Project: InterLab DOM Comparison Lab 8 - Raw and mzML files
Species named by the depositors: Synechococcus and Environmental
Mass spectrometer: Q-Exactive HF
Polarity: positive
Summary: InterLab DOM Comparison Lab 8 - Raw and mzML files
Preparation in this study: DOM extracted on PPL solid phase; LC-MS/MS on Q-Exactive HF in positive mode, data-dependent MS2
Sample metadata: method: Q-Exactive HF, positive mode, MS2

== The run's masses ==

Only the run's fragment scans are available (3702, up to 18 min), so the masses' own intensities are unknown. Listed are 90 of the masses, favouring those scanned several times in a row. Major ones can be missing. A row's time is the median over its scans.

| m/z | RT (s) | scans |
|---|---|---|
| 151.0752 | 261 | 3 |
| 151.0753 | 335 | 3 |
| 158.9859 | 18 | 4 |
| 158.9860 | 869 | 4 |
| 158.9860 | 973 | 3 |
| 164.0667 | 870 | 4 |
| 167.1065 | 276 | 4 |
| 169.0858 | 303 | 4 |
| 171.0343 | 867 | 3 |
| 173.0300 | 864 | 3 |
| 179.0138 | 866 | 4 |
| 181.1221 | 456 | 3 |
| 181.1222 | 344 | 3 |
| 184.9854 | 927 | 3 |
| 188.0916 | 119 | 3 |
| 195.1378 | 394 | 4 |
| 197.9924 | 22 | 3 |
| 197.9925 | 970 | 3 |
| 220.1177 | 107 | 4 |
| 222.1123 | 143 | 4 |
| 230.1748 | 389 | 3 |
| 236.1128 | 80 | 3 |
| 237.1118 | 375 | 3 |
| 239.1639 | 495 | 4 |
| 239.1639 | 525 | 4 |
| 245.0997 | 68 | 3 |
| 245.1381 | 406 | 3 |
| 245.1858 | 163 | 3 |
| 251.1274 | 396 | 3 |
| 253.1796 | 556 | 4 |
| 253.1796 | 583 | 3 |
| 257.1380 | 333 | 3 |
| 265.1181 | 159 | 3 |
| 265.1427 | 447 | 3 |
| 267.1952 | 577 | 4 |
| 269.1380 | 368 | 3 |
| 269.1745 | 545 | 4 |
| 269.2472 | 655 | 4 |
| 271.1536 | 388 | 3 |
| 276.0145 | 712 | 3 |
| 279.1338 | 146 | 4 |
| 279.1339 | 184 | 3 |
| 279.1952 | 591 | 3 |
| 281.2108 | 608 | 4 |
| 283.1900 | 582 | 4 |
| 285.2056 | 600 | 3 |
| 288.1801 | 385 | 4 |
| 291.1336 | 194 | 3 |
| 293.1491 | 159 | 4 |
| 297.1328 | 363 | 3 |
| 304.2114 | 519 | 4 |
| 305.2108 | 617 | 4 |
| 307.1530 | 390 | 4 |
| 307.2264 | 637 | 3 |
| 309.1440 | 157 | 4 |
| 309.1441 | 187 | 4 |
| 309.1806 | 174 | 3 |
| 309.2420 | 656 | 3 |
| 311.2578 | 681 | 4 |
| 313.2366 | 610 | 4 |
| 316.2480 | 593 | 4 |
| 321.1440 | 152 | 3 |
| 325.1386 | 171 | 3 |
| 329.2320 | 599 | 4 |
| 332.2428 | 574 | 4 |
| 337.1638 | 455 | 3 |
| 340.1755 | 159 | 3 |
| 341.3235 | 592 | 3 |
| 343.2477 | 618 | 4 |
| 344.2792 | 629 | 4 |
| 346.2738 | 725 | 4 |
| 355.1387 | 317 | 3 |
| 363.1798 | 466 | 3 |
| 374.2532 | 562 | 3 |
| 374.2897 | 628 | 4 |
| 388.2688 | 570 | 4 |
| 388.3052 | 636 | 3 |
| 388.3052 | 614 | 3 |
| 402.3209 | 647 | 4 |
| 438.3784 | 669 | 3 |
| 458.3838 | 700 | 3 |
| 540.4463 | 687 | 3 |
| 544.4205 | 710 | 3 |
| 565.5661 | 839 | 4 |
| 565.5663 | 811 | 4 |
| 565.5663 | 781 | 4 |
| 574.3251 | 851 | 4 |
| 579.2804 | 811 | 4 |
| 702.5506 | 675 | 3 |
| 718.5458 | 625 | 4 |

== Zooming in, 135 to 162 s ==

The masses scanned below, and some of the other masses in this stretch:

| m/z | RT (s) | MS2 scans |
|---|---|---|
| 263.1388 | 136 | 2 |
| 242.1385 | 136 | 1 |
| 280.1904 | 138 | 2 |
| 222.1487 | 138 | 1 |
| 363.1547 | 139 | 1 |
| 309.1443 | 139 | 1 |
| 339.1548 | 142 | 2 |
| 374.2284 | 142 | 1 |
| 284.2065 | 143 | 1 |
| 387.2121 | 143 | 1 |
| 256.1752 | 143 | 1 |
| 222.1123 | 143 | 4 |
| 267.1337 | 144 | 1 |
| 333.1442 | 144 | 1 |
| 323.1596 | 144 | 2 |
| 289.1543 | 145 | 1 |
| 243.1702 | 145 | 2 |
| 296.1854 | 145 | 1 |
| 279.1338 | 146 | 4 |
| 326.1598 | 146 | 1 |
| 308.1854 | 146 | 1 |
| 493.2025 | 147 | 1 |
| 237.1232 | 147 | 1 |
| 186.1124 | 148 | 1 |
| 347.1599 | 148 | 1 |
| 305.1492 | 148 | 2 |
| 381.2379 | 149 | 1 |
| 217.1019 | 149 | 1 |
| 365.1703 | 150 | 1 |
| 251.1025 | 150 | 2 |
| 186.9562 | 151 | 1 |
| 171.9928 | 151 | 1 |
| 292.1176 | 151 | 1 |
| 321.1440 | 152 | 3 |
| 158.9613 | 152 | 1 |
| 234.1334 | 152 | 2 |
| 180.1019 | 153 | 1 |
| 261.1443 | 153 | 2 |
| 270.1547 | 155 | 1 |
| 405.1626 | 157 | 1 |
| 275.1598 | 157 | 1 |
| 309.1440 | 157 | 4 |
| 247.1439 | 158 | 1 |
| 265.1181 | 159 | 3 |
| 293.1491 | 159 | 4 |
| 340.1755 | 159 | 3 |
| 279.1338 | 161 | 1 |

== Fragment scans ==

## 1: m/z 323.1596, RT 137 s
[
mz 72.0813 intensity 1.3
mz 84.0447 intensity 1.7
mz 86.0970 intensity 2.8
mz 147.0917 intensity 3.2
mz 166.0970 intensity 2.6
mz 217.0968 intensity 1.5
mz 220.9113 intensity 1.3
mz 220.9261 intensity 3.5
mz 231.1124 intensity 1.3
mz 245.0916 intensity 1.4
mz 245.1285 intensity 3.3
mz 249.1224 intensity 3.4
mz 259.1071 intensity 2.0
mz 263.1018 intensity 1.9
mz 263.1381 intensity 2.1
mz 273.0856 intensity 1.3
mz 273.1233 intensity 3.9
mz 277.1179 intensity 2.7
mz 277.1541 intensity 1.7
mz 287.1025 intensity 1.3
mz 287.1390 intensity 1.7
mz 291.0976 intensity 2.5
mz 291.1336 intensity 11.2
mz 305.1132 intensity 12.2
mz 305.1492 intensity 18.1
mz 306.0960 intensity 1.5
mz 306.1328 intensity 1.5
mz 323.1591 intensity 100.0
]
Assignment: Tentative composition C16H23N2O5+. Estimated probability 0.81.
Peak assignments: 72.0813 C4H10N+; 84.0447 C4H6NO+; 86.0970 C5H12N+; 147.0917 C9H11N2+; 217.0968 C12H13N2O2+; 231.1124 C13H15N2O2+ (loss of C3H8O3); 245.0916 C13H13N2O3+; 245.1285 C14H17N2O2+ (loss of C2H6O3); 273.1233 C15H17N2O3+; 277.1179 C14H17N2O4+ (loss of C2H6O); 287.1390 C16H19N2O3+ (loss of 2 H2O); 291.1336 C15H19N2O4+ (loss of CH4O); 305.1492 C16H21N2O4+ (loss of H2O); 323.1591 C16H23N2O5+ (precursor)

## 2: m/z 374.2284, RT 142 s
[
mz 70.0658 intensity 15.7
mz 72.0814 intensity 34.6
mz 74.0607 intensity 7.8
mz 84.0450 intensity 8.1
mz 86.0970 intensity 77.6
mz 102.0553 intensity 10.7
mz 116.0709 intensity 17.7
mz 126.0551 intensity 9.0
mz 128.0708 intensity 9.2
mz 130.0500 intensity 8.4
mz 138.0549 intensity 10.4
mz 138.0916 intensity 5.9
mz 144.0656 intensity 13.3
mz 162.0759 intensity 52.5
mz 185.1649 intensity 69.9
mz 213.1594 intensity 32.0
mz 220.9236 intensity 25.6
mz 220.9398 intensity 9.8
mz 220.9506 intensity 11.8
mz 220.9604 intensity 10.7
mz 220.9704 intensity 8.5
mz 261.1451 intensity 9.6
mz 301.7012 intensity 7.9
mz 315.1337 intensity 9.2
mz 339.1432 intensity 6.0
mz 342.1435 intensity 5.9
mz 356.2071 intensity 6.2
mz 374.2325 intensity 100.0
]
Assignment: Small ions: 144.0656 C6H10NO3+, 138.0916 C8H12NO+, 138.0549 C7H8NO2+, 130.0500 C5H8NO3+, 128.0708 C6H10NO2+, 126.0551 C6H8NO2+, 116.0709 C5H10NO2+, 102.0553 C4H8NO2+, 86.0970 C5H12N+. Often a marker: 86.0970 (leucine or isoleucine immonium); isomers are possible. Ranked ion formulas (unconfirmed): C17H32N3O6+ 0.18.

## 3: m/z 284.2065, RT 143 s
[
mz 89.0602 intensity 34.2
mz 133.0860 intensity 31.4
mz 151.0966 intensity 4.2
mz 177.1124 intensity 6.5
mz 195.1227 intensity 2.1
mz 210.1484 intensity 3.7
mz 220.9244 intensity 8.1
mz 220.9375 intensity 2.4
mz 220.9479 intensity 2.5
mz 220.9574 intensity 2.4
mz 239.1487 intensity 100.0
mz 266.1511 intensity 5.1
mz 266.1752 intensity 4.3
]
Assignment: [M+NH4]+ of C12H26O6; best candidate, uncertain: 3,6,9,12,15-Pentaoxaheptadecan-1-ol, CCOCCOCCOCCOCCOCCO. Estimated probability 0.52. Likely class: Organooxygen compounds.
Possible structures for C12H26O6 [M+NH4]+ (probability): 3,6,9,12,15-Pentaoxaheptadecan-1-ol, CCOCCOCCOCCOCCOCCO (52%); something else (48%)
Peak assignments: 89.0602 C4H9O2+; 133.0860 C6H13O3+; 151.0966 C6H15O4+; 239.1487 C10H23O6+ (loss of C2H7N)

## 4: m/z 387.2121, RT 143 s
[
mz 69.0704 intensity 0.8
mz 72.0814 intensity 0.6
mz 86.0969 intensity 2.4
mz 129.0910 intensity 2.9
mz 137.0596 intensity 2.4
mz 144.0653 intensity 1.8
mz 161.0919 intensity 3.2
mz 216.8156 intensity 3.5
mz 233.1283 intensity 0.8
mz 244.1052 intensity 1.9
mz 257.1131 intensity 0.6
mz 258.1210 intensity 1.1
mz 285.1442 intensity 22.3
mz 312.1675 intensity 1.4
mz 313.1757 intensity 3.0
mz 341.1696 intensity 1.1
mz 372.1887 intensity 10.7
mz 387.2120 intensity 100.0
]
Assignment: Ranked ion formulas (unconfirmed): C18H31N2O7+ 0.73. If right, neutral C18H30N2O7, [M+H]+. Under C18H31N2O7+: assigned ions: 313.1757 C15H25N2O5+, 285.1442 C13H21N2O5+, 161.0919 C6H13N2O3+, 144.0653 C6H10NO3+, 137.0596 C8H9O2+, 129.0910 C7H13O2+, 86.0969 C5H12N+.

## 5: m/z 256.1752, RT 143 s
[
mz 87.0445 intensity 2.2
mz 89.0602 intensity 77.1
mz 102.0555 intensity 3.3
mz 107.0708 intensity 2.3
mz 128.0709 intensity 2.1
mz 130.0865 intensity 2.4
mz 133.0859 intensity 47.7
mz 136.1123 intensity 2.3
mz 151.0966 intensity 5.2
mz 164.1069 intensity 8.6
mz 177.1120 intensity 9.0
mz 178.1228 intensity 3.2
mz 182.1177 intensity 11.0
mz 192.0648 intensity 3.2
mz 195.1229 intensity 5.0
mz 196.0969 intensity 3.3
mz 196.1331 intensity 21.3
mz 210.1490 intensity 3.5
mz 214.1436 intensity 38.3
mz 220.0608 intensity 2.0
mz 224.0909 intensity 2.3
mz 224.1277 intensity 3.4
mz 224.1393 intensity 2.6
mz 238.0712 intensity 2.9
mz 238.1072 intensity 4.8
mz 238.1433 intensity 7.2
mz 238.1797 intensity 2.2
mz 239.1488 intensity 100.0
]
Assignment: Precursor loses NH3 to 239.1488. Small ions: 151.0966 C6H15O4+.

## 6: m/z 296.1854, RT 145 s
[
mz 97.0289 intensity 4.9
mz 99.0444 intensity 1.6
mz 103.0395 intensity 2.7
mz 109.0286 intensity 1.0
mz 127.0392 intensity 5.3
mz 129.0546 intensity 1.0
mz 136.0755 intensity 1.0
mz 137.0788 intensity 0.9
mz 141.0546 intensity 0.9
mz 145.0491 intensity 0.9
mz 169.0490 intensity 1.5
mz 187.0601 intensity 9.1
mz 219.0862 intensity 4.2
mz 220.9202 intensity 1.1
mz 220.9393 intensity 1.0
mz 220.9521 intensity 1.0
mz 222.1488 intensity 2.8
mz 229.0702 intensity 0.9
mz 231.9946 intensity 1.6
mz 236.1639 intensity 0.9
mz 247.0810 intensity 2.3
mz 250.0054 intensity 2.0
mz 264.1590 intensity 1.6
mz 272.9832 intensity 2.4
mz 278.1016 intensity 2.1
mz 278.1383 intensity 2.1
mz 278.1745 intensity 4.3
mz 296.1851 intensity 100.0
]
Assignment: Tentative composition C16H26NO4+. The call may need more than this one scan.

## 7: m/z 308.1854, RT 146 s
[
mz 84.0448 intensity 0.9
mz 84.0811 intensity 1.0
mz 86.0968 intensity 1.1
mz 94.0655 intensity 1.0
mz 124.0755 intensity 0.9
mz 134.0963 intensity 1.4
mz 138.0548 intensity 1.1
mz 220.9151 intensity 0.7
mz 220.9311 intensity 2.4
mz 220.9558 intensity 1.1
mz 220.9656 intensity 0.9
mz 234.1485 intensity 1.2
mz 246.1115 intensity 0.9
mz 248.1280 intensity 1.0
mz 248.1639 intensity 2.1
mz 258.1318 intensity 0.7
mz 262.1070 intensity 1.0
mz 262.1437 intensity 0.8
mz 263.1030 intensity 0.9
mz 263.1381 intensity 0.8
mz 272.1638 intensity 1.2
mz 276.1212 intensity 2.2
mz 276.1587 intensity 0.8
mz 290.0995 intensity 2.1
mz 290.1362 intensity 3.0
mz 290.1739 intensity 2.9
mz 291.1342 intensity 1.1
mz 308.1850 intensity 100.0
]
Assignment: Tentative composition C17H26NO4+.

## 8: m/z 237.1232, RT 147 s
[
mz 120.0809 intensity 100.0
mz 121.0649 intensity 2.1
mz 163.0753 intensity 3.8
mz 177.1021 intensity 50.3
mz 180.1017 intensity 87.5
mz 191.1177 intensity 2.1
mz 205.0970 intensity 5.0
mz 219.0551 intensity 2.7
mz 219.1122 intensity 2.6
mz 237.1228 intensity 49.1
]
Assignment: Likely methyl (2S)-2-[(2-aminoacetyl)amino]-3-phenylpropanoate, COC(=O)C(Cc1ccccc1)NC(=O)CN or a close isomer (C12H16N2O3, [M+H]+). Estimated probability 0.75.
Peak assignments: 120.0809 C8H10N+; 177.1021 C10H13N2O+ (loss of C2H4O2); 180.1017 C10H14NO2+ (loss of C2H3NO); 205.0970 C11H13N2O2+ (loss of CH4O); 237.1228 C12H17N2O3+ (precursor)

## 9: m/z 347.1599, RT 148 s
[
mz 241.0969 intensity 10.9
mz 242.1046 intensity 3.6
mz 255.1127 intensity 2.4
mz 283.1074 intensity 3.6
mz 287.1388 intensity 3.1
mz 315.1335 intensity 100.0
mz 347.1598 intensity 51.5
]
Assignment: [M+H]+ of C18H22N2O5; a weak lead is COc1cc(-c2nc3c(n2O)C(=O)CC(C)(C)C3)cc(OC)c1OC or something close to it. Estimated probability 0.52.
Peak assignments: 241.0969 C14H13N2O2+; 315.1335 C17H19N2O4+ (loss of CH4O); 347.1598 C18H23N2O5+ (precursor)

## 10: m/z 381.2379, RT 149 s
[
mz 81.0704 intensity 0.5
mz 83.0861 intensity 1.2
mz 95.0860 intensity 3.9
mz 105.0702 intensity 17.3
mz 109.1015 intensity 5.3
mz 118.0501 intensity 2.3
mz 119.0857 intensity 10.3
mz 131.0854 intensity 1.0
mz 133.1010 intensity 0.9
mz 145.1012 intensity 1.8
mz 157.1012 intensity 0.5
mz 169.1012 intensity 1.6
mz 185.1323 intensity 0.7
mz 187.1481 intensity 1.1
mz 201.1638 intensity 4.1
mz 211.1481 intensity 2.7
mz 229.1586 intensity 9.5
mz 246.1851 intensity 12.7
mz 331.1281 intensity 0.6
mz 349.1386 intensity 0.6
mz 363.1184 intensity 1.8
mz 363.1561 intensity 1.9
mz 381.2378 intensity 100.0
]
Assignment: Ranked ion formulas (unconfirmed): C20H33N2O5+ 0.71. If right, neutral C20H32N2O5, [M+H]+. Under C20H33N2O5+: assigned product ions: 246.1851 C16H24NO+, 229.1586 C16H21O+, 201.1638 C15H21+, 187.1481 C14H19+, 185.1323 C14H17+, 169.1012 C13H13+, 145.1012 C11H13+, 133.1010 C10H13+, 131.0854 C10H11+, 119.0857 C9H11+, 118.0501 C4H8NO3+, 109.1015 C8H13+, 105.0702 C8H9+, 95.0860 C7H11+, 83.0861 C6H11+.

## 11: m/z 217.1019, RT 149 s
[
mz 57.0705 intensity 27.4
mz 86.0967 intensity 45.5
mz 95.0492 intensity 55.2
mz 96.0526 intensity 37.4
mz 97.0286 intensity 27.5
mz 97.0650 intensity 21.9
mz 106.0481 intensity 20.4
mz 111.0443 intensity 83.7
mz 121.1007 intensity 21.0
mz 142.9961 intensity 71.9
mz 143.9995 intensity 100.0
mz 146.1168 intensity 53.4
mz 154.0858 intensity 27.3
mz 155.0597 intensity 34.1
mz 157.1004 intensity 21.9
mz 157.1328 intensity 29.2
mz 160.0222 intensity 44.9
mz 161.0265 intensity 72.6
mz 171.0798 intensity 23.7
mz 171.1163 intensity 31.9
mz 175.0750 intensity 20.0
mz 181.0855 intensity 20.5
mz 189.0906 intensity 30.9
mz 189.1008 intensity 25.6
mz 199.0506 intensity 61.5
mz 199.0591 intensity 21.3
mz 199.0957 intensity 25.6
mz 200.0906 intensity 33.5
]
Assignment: Small ions: 111.0443 C6H7O2+, 97.0650 C6H9O+, 97.0286 C5H5O2+, 95.0492 C6H7O+, 86.0967 C5H12N+. Often a marker: 86.0967 (leucine or isoleucine immonium); isomers are possible.

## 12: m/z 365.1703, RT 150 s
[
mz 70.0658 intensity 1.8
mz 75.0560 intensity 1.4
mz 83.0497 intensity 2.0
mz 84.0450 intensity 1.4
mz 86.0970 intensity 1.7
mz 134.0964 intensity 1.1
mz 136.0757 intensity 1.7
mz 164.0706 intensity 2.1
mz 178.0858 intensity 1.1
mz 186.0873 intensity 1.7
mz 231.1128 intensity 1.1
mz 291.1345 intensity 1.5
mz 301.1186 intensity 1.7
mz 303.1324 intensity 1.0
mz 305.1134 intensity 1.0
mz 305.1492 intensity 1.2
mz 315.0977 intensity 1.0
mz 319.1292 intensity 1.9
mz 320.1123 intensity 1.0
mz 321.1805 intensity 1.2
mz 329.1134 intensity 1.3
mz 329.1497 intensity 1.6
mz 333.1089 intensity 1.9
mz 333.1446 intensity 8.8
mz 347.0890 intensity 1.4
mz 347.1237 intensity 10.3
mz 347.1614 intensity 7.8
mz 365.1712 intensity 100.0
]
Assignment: Composition C18H25N2O6+; not identified further. Another ion of the same compound would help confirm this. Estimated probability 0.94.
Peak assignments: 70.0658 C4H8N+; 75.0560 C2H7N2O+; 83.0497 C5H7O+; 84.0450 C4H6NO+; 86.0970 C5H12N+; 134.0964 C9H12N+; 136.0757 C8H10NO+; 164.0706 C9H10NO2+; 178.0858 C10H12NO2+; 231.1128 C13H15N2O2+; 291.1345 C15H19N2O4+ (loss of C3H6O2); 301.1186 C16H17N2O4+; 305.1134 C15H17N2O5+ (loss of C3H8O); 305.1492 C16H21N2O4+ (loss of C2H4O2); 319.1292 C16H19N2O5+ (loss of C2H6O); 321.1805 C17H25N2O4+ (loss of CO2); 329.1497 C18H21N2O4+ (loss of 2 H2O); 333.1446 C17H21N2O5+ (loss of CH4O); 347.1614 C18H23N2O5+ (loss of H2O); 365.1712 C18H25N2O6+ (precursor)

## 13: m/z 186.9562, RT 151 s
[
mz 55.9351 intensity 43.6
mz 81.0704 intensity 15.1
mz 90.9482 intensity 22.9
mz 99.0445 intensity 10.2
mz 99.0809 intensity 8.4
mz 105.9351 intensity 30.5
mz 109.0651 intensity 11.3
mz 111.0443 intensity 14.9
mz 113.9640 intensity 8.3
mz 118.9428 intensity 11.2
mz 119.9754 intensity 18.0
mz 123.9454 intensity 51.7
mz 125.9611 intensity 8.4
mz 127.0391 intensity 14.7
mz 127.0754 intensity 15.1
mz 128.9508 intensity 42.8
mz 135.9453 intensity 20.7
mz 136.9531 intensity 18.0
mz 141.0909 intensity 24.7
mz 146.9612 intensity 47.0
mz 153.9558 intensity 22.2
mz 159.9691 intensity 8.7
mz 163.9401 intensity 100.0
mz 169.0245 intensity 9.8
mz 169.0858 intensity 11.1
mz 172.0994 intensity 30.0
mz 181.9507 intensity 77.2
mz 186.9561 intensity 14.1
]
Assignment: Likely inorganic or metal-containing ion. Estimated probability 0.80.

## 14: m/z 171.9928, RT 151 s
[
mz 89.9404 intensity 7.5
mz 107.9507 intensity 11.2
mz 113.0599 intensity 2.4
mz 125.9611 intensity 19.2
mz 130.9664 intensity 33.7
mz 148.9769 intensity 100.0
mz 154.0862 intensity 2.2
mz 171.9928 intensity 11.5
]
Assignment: Likely inorganic or metal-containing ion. Estimated probability 0.80.

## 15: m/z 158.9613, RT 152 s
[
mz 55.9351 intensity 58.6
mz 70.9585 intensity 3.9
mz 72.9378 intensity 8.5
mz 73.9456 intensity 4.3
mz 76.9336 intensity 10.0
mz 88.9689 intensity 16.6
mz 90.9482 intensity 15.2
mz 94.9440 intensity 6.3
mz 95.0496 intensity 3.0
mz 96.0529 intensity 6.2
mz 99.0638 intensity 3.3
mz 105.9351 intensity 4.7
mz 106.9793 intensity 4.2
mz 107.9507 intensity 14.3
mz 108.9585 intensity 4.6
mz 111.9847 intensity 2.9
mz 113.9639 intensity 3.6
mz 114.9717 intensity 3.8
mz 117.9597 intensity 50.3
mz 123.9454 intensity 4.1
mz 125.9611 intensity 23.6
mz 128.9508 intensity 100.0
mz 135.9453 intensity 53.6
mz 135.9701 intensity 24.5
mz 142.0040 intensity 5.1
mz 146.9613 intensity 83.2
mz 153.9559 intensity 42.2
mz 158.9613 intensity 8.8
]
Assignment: Likely inorganic or metal-containing ion. Estimated probability 0.80.

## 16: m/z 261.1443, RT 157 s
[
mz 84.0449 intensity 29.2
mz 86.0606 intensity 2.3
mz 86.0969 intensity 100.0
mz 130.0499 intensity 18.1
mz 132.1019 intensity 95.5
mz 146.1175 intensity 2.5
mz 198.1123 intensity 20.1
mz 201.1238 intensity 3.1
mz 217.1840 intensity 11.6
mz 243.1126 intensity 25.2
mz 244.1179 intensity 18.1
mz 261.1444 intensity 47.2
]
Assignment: [M+H]+ of gamma-Glutamylleucine (C11H20N2O5); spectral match. CC(C)CC(NC(=O)CCC(N)C(=O)O)C(=O)O Stereochemistry is not determined.
Peak assignments: 84.0449 C4H6NO+; 86.0606 C4H8NO+; 86.0969 C5H12N+; 130.0499 C5H8NO3+; 132.1019 C6H14NO2+; 198.1123 C10H16NO3+ (loss of CH5NO2); 244.1179 C11H18NO5+ (loss of NH3); 261.1444 C11H21N2O5+ (precursor)

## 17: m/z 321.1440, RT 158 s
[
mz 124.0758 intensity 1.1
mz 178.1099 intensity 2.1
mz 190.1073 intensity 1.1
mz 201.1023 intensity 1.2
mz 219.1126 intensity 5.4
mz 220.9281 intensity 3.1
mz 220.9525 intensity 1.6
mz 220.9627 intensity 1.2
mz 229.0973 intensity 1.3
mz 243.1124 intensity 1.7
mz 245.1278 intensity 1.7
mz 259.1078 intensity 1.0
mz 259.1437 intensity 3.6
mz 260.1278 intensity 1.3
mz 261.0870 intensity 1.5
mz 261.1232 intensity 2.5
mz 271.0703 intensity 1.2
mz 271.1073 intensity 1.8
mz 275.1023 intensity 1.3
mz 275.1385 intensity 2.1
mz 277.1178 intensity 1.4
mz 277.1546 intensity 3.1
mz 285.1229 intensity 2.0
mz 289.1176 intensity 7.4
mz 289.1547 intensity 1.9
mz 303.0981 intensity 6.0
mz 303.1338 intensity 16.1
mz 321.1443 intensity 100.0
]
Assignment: Composition C16H21N2O5+; not identified further. Estimated probability 0.99.
Peak assignments: 124.0758 C7H10NO+; 178.1099 C10H14N2O+•; 190.1073 C8H16NO4+; 201.1023 C12H13N2O+; 219.1126 C12H15N2O2+; 229.0973 C13H13N2O2+ (loss of C3H8O3); 243.1124 C14H15N2O2+ (loss of C2H6O3); 259.1078 C14H15N2O3+ (loss of C2H6O2); 259.1437 C15H19N2O2+ (loss of CH2O3); 260.1278 C15H18NO3+ (loss of CH3NO2); 261.0870 C13H13N2O4+ (loss of C3H8O); 261.1232 C14H17N2O3+ (loss of C2H4O2); 271.1073 C15H15N2O3+; 275.1023 C14H15N2O4+ (loss of C2H6O); 277.1178 C14H17N2O4+ (loss of C2H4O); 277.1546 C15H21N2O3+ (loss of CO2); 285.1229 C16H17N2O3+ (loss of 2 H2O); 303.1338 C16H19N2O4+ (loss of H2O); 321.1443 C16H21N2O5+ (precursor)

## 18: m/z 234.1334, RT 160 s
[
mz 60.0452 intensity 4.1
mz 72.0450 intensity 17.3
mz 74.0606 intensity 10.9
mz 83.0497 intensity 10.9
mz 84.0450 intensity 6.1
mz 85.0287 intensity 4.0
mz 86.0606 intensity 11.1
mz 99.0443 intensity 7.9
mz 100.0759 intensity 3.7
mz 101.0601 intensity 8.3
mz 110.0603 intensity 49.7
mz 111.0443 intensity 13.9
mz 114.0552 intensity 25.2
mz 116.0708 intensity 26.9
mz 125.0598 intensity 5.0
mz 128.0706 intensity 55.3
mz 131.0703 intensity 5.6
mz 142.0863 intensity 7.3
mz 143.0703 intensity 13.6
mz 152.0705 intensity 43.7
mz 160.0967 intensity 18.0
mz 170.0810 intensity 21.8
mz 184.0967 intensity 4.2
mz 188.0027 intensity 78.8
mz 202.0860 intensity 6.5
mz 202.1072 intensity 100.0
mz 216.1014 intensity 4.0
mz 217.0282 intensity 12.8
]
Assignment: [M+H]+ of C10H19NO5; a weak lead is N-(4-hydroxy-5,6-dimethoxy-2-methyloxan-3-yl)acetamide, COC1OC(C)C(NC(C)=O)C(O)C1OC or something close to it. Estimated probability 0.50. Likely class: Organooxygen compounds.
Peak assignments: 60.0452 C2H6NO+; 72.0450 C3H6NO+; 74.0606 C3H8NO+; 83.0497 C5H7O+; 84.0450 C4H6NO+; 86.0606 C4H8NO+; 99.0443 C5H7O2+; 101.0601 C5H9O2+; 110.0603 C6H8NO+; 111.0443 C6H7O2+; 114.0552 C5H8NO2+; 116.0708 C5H10NO2+; 125.0598 C7H9O2+; 128.0706 C6H10NO2+; 131.0703 C6H11O3+; 142.0863 C7H12NO2+ (loss of C3H8O3); 143.0703 C7H11O3+ (loss of C3H9NO2); 152.0705 C8H10NO2+; 160.0967 C7H14NO3+ (loss of C3H6O2); 170.0810 C8H12NO3+; 184.0967 C9H14NO3+; 202.1072 C9H16NO4+ (loss of CH4O)

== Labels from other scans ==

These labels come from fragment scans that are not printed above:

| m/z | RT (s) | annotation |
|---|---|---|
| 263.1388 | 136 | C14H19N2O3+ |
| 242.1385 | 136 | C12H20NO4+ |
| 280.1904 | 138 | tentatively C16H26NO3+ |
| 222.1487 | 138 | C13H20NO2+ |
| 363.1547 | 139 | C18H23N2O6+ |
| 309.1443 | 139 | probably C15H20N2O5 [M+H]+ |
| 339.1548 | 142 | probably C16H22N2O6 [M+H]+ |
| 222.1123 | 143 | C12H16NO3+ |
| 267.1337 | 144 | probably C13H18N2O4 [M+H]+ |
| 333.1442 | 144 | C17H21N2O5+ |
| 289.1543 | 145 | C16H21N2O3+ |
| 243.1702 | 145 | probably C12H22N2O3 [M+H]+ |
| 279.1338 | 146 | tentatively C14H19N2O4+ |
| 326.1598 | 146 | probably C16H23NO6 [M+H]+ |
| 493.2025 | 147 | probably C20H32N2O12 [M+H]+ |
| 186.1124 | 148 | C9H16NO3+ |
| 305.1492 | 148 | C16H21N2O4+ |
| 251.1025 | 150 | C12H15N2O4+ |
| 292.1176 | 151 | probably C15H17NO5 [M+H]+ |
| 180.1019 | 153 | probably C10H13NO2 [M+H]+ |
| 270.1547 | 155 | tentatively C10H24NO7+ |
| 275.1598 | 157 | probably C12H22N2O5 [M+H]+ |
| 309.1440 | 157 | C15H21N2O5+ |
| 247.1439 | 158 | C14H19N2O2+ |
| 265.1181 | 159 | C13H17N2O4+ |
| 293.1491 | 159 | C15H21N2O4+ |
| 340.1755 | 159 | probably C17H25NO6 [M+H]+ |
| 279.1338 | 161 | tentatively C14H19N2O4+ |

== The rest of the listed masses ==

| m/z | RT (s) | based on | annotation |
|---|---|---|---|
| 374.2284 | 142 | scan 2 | unassigned |
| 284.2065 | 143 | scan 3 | tentatively 3,6,9,12,15-Pentaoxaheptadecan-1-ol, C12H26O6 [M+NH4]+, usually a lab contaminant |
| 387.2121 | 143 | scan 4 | unassigned |
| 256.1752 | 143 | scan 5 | unassigned |
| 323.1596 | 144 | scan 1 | tentatively C16H23N2O5+ |
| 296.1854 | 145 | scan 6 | tentatively C16H26NO4+ |
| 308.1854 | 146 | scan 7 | tentatively C17H26NO4+ |
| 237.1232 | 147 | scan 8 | likely methyl (2S)-2-[(2-aminoacetyl)amino]-3-phenylpropanoate or an isomer, C12H16N2O3 [M+H]+ |
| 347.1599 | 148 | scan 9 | tentatively COc1cc(-c2nc3c(n2O)C(=O)CC(C)(C)C3)cc(OC)c1OC or an isomer, C18H22N2O5 [M+H]+ |
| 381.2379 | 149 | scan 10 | unassigned |
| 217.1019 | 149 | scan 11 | unassigned |
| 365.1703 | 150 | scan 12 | probably C18H25N2O6+ |
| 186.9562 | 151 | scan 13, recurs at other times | probably an inorganic or metal-containing ion (perhaps background, or a peak's tail) |
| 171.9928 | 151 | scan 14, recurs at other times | probably an inorganic or metal-containing ion (perhaps background, or a peak's tail) |
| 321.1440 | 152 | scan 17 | C16H21N2O5+ |
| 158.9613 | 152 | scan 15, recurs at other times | probably an inorganic or metal-containing ion (perhaps background, or a peak's tail) |
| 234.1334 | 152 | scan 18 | tentatively N-(4-hydroxy-5,6-dimethoxy-2-methyloxan-3-yl)acetamide or an isomer, C10H19NO5 [M+H]+ |
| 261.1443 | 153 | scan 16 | putatively gamma-Glutamylleucine or an isomer, C11H20N2O5 [M+H]+ |
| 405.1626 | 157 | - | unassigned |